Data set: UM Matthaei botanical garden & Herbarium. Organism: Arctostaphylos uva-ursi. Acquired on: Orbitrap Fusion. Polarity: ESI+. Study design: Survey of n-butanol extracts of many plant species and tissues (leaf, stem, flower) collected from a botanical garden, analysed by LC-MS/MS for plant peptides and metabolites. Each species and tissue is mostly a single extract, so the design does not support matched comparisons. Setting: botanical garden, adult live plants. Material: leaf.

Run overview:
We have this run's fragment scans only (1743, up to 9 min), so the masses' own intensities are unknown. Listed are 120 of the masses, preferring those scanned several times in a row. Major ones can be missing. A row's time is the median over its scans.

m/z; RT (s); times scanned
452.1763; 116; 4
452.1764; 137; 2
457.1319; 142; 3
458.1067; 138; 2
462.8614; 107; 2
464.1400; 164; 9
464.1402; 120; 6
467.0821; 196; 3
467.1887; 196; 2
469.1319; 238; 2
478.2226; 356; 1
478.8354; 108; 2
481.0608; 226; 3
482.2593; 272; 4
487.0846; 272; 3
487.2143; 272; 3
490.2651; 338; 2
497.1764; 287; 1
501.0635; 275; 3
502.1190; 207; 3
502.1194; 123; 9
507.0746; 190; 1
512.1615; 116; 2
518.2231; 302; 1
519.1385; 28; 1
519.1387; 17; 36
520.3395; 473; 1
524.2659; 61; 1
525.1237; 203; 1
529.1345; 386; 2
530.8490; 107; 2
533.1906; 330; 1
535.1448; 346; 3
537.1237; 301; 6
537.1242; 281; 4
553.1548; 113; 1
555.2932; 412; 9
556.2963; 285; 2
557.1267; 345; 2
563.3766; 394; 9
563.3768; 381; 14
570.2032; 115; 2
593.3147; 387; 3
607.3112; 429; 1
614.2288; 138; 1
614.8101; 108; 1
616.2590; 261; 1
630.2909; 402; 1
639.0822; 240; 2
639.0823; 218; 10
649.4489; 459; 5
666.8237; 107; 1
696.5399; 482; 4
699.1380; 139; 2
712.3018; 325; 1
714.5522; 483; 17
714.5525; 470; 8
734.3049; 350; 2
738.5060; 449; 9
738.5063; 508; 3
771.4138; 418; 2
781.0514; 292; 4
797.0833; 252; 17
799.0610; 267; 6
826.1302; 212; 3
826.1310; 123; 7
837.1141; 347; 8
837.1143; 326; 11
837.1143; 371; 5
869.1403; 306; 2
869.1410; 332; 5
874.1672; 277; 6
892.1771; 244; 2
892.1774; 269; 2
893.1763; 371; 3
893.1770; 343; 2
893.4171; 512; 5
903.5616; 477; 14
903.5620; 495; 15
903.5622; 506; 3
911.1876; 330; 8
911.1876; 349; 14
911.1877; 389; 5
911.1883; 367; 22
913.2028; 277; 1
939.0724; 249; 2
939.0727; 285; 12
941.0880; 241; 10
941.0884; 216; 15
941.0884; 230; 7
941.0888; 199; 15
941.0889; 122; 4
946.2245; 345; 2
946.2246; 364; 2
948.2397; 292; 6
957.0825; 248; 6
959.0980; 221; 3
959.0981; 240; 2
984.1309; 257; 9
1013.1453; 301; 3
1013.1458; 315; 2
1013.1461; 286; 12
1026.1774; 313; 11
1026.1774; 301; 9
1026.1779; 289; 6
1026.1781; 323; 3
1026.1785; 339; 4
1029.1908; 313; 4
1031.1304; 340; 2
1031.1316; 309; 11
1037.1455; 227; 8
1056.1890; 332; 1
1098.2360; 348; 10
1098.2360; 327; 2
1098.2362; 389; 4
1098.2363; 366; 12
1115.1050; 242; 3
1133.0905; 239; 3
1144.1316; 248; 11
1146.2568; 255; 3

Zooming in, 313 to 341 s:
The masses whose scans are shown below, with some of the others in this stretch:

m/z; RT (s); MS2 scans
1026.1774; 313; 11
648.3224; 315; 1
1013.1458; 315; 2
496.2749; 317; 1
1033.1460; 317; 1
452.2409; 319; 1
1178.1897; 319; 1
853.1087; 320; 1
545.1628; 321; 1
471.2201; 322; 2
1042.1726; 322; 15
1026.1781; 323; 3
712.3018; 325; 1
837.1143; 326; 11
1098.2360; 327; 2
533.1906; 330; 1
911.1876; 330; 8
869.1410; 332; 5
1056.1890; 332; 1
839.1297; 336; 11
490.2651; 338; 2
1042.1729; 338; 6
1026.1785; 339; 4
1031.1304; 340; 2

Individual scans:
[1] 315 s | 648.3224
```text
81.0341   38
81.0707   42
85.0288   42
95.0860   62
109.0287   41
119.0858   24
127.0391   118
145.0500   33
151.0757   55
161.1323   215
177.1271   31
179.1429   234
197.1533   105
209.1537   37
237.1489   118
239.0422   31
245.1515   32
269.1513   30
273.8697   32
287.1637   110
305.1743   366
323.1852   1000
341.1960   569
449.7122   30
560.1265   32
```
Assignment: Best ion formula, uncertain: C30H50NO14+.
Peak formulas, by exact mass: 341.1960 = C18H29O6+; 323.1852 = C18H27O5+; 305.1743 = C18H25O4+; 287.1637 = C18H23O3+; 237.1489 = C14H21O3+; 197.1533 = C12H21O2+; 179.1429 = C12H19O+; 161.1323 = C12H17+; 151.0757 = C9H11O2+; 109.0287 = C6H5O2+; 95.0860 = C7H11+; 85.0288 = C4H5O2+; 81.0707 = C6H9+

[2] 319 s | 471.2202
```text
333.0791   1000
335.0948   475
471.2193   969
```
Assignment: Likely formula C21H36O10 ([M+Na]+, ion C21H36NaO10+).
Peak formulas, by exact mass: 471.2193 = precursor; 335.0948 = C11H20NaO10+; 333.0791 = C11H18NaO10+

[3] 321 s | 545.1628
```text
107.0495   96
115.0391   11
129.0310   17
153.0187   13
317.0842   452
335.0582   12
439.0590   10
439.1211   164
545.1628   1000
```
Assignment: Likely formula C25H30O12 ([M+Na]+, ion C25H30NaO12+).
Peak formulas, by exact mass: 545.1628 = precursor; 439.1211 = C18H24NaO11+; 317.0842 = C11H18NaO9+; 107.0495 = C7H7O+

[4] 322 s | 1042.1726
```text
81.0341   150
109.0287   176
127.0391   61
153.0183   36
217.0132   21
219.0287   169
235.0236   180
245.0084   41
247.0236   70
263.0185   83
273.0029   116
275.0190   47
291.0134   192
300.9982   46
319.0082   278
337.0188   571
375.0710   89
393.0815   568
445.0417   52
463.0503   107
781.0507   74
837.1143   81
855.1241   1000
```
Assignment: Low-mass fragments fit 109.0287 C6H5O2+, 81.0341 C5H5O+. Formula: undetermined. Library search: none.

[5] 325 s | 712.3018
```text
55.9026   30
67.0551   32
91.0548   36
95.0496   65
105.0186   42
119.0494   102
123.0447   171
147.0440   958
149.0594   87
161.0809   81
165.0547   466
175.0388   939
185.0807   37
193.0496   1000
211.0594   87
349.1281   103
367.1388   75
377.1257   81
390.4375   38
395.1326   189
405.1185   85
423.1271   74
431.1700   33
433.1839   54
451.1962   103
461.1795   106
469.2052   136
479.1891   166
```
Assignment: Low-mass fragments fit 123.0447 C7H7O2+, 95.0496 C6H7O+. Formula: undetermined. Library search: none.

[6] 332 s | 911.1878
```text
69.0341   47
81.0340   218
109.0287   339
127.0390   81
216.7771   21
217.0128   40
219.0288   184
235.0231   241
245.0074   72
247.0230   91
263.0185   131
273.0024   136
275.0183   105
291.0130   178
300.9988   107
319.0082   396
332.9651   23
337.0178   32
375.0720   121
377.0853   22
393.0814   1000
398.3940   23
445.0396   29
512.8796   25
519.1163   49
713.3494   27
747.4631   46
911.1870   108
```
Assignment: Best ion formula, uncertain: C40H40NaO23+. Another ion of the same compound would help confirm this.
Peak formulas, by exact mass: 911.1870 = precursor; 375.0720 = C18H15O9+; 275.0183 = C13H7O7+; 263.0185 = C12H7O7+; 247.0230 = C12H7O6+; 235.0231 = C11H7O6+; 219.0288 = C11H7O5+; 109.0287 = C6H5O2+; 81.0340 = C5H5O+; 69.0341 = C4H5O+

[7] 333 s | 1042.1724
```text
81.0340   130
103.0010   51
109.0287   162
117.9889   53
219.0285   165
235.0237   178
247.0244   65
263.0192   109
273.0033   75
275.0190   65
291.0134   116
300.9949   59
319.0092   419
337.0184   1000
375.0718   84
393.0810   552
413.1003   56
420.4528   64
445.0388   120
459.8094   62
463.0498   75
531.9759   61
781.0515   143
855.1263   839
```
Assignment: Low-mass fragments fit 109.0287 C6H5O2+, 81.0340 C5H5O+. Formula: undetermined. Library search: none.

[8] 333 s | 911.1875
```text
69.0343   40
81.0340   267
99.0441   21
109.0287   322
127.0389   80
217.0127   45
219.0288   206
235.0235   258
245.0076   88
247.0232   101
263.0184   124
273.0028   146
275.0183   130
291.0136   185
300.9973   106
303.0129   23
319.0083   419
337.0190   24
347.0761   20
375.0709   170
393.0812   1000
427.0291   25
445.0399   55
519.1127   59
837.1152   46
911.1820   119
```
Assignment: Best ion formula, uncertain: C40H40NaO23+. Another ion of the same compound would help confirm this.
Peak formulas, by exact mass: 911.1820 = precursor; 837.1152 = C36H30NaO22+; 291.0136 = C13H7O8+; 275.0183 = C13H7O7+; 263.0184 = C12H7O7+; 247.0232 = C12H7O6+; 235.0235 = C11H7O6+; 219.0288 = C11H7O5+; 109.0287 = C6H5O2+; 81.0340 = C5H5O+; 69.0343 = C4H5O+

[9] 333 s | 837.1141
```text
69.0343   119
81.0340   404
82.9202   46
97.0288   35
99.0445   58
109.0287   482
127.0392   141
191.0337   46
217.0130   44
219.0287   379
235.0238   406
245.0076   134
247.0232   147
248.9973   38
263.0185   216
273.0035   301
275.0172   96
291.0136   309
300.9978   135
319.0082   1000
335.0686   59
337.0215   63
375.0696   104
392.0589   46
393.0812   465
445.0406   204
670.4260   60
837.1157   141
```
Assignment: Low-mass fragments fit 109.0287 C6H5O2+, 99.0445 C5H7O2+, 81.0340 C5H5O+, 69.0343 C4H5O+. Formula: undetermined. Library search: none.

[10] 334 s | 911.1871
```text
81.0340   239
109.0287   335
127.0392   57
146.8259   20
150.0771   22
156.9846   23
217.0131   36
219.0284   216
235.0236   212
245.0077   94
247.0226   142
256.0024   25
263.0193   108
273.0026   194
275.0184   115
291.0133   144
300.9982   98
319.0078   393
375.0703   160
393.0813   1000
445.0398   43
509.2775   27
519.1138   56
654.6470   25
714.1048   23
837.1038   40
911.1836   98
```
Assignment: Best ion formula, uncertain: C40H40NaO23+. Another ion of the same compound would help confirm this.
Peak formulas, by exact mass: 911.1836 = precursor; 291.0133 = C13H7O8+; 275.0184 = C13H7O7+; 263.0193 = C12H7O7+; 247.0226 = C10H8NaO6+; 235.0236 = C11H7O6+; 219.0284 = C11H7O5+; 109.0287 = C6H5O2+; 81.0340 = C5H5O+

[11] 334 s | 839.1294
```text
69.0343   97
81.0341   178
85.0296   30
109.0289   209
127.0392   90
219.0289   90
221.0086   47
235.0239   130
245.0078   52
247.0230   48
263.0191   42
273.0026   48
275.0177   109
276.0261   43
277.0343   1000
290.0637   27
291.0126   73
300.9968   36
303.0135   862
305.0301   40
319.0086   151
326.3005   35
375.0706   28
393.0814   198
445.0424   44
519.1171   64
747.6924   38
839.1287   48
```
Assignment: Likely formula C38H30O22 ([M+H]+, ion C38H31O22+).
Peak formulas, by exact mass: 839.1287 = precursor; 445.0424 = C20H13O12+; 393.0814 = C18H17O10+; 305.0301 = C14H9O8+; 291.0126 = C13H7O8+; 277.0343 = C13H9O7+; 275.0177 = C13H7O7+; 263.0191 = C12H7O7+; 247.0230 = C12H7O6+; 235.0239 = C11H7O6+; 219.0289 = C11H7O5+; 109.0289 = C6H5O2+; 81.0341 = C5H5O+; 69.0343 = C4H5O+

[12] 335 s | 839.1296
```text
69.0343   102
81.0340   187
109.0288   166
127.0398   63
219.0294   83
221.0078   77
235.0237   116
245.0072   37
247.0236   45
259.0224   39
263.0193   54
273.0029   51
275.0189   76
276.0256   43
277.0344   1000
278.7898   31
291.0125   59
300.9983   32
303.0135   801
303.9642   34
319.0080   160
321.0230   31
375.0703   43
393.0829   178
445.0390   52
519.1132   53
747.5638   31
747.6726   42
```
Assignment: Likely formula C38H30O22 ([M+H]+, ion C38H31O22+). Class: Tannins.
Peak formulas, by exact mass: 519.1132 = C24H23O13+; 445.0390 = C20H13O12+; 393.0829 = C18H17O10+; 375.0703 = C18H15O9+; 291.0125 = C13H7O8+; 277.0344 = C13H9O7+; 275.0189 = C13H7O7+; 263.0193 = C12H7O7+; 247.0236 = C12H7O6+; 235.0237 = C11H7O6+; 219.0294 = C11H7O5+; 109.0288 = C6H5O2+; 81.0340 = C5H5O+; 69.0343 = C4H5O+

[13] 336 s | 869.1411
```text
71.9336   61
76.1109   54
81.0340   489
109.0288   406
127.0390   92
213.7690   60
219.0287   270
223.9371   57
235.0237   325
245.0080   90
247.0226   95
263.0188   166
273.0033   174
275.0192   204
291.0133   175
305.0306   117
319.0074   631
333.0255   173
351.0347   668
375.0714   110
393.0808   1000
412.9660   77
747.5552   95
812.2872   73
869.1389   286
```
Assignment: Best ion formula, uncertain: C39H33O23+. Class: Tannins.
Peak formulas, by exact mass: 869.1389 = precursor; 393.0808 = C18H17O10+; 375.0714 = C18H15O9+; 351.0347 = C15H11O10+; 333.0255 = C15H9O9+; 305.0306 = C14H9O8+; 291.0133 = C13H7O8+; 275.0192 = C13H7O7+; 263.0188 = C12H7O7+; 235.0237 = C11H7O6+; 219.0287 = C11H7O5+; 109.0288 = C6H5O2+; 81.0340 = C5H5O+

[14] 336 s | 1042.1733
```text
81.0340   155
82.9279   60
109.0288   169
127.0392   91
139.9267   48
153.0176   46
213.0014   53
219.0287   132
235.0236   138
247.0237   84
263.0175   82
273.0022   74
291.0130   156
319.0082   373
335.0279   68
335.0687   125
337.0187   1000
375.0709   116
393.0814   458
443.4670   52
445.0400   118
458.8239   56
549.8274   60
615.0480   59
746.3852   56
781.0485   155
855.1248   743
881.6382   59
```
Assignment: Low-mass fragments fit 109.0288 C6H5O2+, 81.0340 C5H5O+. Formula: undetermined. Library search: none.

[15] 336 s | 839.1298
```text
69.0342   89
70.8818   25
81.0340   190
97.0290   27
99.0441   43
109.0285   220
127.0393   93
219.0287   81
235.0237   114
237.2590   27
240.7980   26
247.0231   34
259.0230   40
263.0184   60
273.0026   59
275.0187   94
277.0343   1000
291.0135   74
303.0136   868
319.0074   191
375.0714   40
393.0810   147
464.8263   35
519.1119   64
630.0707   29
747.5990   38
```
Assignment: Likely formula C38H30O22 ([M+H]+, ion C38H31O22+). Class: Tannins.
Peak formulas, by exact mass: 519.1119 = C24H23O13+; 393.0810 = C18H17O10+; 291.0135 = C13H7O8+; 277.0343 = C13H9O7+; 275.0187 = C13H7O7+; 263.0184 = C12H7O7+; 235.0237 = C11H7O6+; 219.0287 = C11H7O5+; 109.0285 = C6H5O2+; 99.0441 = C5H7O2+; 81.0340 = C5H5O+; 69.0342 = C4H5O+

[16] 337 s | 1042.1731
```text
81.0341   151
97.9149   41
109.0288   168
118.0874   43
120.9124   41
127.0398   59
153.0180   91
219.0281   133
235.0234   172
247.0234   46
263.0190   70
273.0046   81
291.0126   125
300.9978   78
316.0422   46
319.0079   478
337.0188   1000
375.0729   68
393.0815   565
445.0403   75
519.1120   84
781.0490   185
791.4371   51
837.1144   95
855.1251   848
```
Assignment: Low-mass fragments fit 109.0288 C6H5O2+, 81.0341 C5H5O+. Formula: undetermined. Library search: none.

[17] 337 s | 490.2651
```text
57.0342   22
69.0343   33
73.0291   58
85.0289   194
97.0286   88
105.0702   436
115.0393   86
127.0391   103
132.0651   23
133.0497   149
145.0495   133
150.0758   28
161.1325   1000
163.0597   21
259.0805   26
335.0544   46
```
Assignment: Likely formula C23H36O10 ([M+NH4]+, ion C23H40NO10+).
Peak formulas, by exact mass: 161.1325 = C12H17+; 145.0495 = C6H9O4+; 133.0497 = C5H9O4+; 115.0393 = C5H7O3+; 105.0702 = C8H9+; 97.0286 = C5H5O2+; 85.0289 = C4H5O2+; 73.0291 = C3H5O2+

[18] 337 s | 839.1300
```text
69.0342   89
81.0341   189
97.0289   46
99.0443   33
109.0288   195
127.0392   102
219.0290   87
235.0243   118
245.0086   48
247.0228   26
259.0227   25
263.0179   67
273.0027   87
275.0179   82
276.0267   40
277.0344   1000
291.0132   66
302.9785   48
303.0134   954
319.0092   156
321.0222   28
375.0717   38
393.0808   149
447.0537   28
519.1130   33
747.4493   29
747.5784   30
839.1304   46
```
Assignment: Likely formula C38H30O22 ([M+H]+, ion C38H31O22+).
Peak formulas, by exact mass: 839.1304 = precursor; 393.0808 = C18H17O10+; 291.0132 = C13H7O8+; 277.0344 = C13H9O7+; 275.0179 = C13H7O7+; 263.0179 = C12H7O7+; 235.0243 = C11H7O6+; 219.0290 = C11H7O5+; 109.0288 = C6H5O2+; 97.0289 = C5H5O2+; 81.0341 = C5H5O+; 69.0342 = C4H5O+

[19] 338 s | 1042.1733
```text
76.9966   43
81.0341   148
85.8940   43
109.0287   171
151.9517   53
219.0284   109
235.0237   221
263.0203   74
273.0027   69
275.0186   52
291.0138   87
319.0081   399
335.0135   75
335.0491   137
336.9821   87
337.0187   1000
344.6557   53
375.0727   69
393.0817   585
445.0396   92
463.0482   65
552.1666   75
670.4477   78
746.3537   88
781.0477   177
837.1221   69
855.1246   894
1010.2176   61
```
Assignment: Low-mass fragments fit 109.0287 C6H5O2+, 81.0341 C5H5O+. Formula: undetermined. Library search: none.

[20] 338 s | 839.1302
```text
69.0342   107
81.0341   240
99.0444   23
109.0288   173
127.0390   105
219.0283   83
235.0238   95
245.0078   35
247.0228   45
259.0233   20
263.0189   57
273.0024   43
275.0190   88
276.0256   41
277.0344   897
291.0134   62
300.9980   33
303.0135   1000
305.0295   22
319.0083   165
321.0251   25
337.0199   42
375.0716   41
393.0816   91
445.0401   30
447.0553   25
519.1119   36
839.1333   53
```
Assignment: Composition C38H31O22+; not identified further. Class: Tannins.
Peak formulas, by exact mass: 839.1333 = precursor; 393.0816 = C18H17O10+; 375.0716 = C18H15O9+; 337.0199 = C14H9O10+; 291.0134 = C13H7O8+; 277.0344 = C13H9O7+; 275.0190 = C13H7O7+; 263.0189 = C12H7O7+; 247.0228 = C12H7O6+; 235.0238 = C11H7O6+; 219.0283 = C11H7O5+; 109.0288 = C6H5O2+; 81.0341 = C5H5O+; 69.0342 = C4H5O+

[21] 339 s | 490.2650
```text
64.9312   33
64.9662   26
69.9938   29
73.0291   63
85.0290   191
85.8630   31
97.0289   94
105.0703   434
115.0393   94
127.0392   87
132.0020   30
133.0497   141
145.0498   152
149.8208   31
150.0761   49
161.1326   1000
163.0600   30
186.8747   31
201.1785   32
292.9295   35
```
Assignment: Likely formula C23H36O10 ([M+NH4]+, ion C23H40NO10+).
Peak formulas, by exact mass: 161.1326 = C12H17+; 150.0761 = C5H12NO4+; 145.0498 = C6H9O4+; 133.0497 = C5H9O4+; 115.0393 = C5H7O3+; 105.0703 = C8H9+; 97.0289 = C5H5O2+; 85.0290 = C4H5O2+; 73.0291 = C3H5O2+

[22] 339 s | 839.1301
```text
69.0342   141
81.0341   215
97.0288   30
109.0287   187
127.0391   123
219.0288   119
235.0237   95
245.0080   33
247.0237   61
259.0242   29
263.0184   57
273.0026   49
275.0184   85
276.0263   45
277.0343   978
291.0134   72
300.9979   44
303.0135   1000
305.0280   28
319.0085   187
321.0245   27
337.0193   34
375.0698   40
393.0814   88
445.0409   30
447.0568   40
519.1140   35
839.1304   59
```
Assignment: Composition C38H31O22+; not identified further. Class: Tannins.
Peak formulas, by exact mass: 839.1304 = precursor; 447.0568 = C20H15O12+; 393.0814 = C18H17O10+; 291.0134 = C13H7O8+; 277.0343 = C13H9O7+; 275.0184 = C13H7O7+; 263.0184 = C12H7O7+; 247.0237 = C12H7O6+; 235.0237 = C11H7O6+; 219.0288 = C11H7O5+; 109.0287 = C6H5O2+; 81.0341 = C5H5O+; 69.0342 = C4H5O+

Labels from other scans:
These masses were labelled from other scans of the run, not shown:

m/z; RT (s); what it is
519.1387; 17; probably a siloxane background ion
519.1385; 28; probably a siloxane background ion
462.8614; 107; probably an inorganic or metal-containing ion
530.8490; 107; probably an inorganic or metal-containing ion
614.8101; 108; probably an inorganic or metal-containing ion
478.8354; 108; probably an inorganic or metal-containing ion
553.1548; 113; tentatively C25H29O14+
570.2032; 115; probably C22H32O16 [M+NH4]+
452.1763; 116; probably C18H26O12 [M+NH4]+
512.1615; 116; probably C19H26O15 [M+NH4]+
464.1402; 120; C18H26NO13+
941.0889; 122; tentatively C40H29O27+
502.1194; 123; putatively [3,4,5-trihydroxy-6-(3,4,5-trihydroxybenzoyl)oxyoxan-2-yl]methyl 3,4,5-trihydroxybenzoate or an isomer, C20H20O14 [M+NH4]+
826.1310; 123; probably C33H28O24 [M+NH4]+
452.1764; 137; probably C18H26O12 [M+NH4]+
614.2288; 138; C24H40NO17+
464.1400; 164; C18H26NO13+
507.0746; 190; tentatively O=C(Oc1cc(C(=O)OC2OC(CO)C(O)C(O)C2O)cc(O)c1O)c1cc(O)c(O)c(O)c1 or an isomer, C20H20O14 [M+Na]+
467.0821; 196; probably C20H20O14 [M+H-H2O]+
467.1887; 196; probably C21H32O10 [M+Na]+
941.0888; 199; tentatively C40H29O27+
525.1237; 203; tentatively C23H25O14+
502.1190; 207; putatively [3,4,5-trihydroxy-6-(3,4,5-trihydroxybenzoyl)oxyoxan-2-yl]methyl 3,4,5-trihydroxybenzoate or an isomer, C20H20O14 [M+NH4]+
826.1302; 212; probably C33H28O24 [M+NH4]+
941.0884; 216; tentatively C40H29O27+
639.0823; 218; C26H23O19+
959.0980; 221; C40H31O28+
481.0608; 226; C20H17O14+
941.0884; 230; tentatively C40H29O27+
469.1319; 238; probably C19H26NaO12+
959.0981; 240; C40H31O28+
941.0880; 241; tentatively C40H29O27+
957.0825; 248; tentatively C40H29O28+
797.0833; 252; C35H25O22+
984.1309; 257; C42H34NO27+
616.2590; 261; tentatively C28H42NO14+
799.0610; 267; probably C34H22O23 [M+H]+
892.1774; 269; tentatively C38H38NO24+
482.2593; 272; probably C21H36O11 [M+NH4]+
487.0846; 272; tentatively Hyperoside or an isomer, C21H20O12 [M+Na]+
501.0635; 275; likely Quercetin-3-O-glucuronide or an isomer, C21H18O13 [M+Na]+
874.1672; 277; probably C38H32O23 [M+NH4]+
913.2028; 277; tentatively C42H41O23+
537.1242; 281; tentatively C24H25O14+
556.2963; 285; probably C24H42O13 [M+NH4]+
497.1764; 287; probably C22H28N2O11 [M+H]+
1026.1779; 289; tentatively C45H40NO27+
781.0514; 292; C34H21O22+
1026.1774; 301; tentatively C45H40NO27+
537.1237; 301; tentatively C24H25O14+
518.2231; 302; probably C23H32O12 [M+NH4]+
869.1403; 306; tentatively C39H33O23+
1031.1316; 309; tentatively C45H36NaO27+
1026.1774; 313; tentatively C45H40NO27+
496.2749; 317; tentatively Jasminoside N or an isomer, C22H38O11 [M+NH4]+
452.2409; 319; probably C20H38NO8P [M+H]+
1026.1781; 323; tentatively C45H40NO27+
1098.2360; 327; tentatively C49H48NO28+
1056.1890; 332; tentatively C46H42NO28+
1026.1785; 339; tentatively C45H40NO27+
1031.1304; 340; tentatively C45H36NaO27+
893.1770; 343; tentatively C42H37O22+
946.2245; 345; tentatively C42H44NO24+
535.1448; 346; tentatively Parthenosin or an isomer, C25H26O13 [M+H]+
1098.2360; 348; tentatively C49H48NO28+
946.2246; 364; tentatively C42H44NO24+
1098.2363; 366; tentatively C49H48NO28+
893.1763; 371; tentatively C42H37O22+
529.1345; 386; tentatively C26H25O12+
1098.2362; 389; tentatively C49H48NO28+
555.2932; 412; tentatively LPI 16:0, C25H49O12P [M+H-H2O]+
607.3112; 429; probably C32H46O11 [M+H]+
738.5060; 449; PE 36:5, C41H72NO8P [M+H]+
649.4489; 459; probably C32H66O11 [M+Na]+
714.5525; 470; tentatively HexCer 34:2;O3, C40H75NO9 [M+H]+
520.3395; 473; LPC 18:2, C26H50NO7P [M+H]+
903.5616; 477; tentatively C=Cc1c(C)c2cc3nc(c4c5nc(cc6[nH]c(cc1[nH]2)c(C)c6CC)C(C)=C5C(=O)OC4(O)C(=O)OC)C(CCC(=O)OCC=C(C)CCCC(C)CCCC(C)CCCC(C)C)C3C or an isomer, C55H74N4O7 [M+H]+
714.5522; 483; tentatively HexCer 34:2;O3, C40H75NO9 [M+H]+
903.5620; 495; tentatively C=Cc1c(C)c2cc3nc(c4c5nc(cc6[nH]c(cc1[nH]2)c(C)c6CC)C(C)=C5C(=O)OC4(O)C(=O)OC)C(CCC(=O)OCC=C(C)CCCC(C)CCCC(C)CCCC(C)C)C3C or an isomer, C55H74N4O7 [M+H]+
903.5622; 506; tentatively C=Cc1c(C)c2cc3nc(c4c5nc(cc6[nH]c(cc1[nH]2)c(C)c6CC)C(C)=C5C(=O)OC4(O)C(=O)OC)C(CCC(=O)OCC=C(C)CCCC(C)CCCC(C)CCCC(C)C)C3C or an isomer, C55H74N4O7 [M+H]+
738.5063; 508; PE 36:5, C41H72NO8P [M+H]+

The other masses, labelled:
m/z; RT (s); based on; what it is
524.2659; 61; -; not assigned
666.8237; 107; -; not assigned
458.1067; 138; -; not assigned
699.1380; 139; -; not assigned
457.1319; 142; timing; probably [M+Na]+ of the molecule that gives 452.1764 (C18H26O12)
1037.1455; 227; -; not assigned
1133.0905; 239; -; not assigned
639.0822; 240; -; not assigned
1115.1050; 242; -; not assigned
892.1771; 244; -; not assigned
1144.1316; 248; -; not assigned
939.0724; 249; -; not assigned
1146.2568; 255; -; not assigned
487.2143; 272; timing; probably [M+Na]+ of the molecule that gives 482.2593 (C21H36O11)
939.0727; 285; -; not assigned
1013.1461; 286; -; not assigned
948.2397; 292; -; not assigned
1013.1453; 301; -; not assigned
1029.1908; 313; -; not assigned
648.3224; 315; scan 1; tentatively C30H50NO14+
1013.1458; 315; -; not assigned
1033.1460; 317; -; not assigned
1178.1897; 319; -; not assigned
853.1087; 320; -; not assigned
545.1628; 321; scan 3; probably C25H30O12 [M+Na]+
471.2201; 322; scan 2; probably C21H36O10 [M+Na]+
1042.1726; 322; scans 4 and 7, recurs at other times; not assigned (perhaps background, or a peak's tail)
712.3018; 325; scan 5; not assigned
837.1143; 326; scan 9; not assigned
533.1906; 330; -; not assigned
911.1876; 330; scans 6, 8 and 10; tentatively C40H40NaO23+
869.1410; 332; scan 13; tentatively C39H33O23+
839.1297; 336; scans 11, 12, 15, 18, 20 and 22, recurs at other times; probably C38H30O22 [M+H]+ (perhaps background, or a peak's tail)
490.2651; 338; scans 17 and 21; probably C23H36O10 [M+NH4]+
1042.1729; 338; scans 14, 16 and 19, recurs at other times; not assigned (perhaps background, or a peak's tail)
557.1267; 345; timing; probably [M+Na]+ of the molecule that gives 535.1448 (tentatively Parthenosin or an isomer)
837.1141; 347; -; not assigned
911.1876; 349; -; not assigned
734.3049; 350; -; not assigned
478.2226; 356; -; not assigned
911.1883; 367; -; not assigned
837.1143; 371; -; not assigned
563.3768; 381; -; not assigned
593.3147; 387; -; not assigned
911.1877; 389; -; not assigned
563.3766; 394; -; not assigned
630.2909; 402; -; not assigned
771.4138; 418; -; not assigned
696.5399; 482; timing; probably [M+H-H2O]+ of the molecule that gives 714.5522 (tentatively HexCer 34:2;O3)
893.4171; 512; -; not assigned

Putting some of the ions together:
- At 137 s, 2 masses probably come from one molecule, C18H26O12: 452.1764 [M+NH4]+ and 457.1319 [M+Na]+.
- At 272 s, 2 masses probably come from one molecule, C21H36O11: 482.2593 [M+NH4]+ and 487.2143 [M+Na]+.
- At 346 s, 2 masses probably come from one molecule, tentatively Parthenosin or an isomer (C25H26O13): 535.1448 [M+H]+ and 557.1267 [M+Na]+.
- At 483 s, 2 masses probably come from one molecule, tentatively HexCer 34:2;O3 (C40H75NO9): 714.5522 [M+H]+ and 696.5399 [M+H-H2O]+.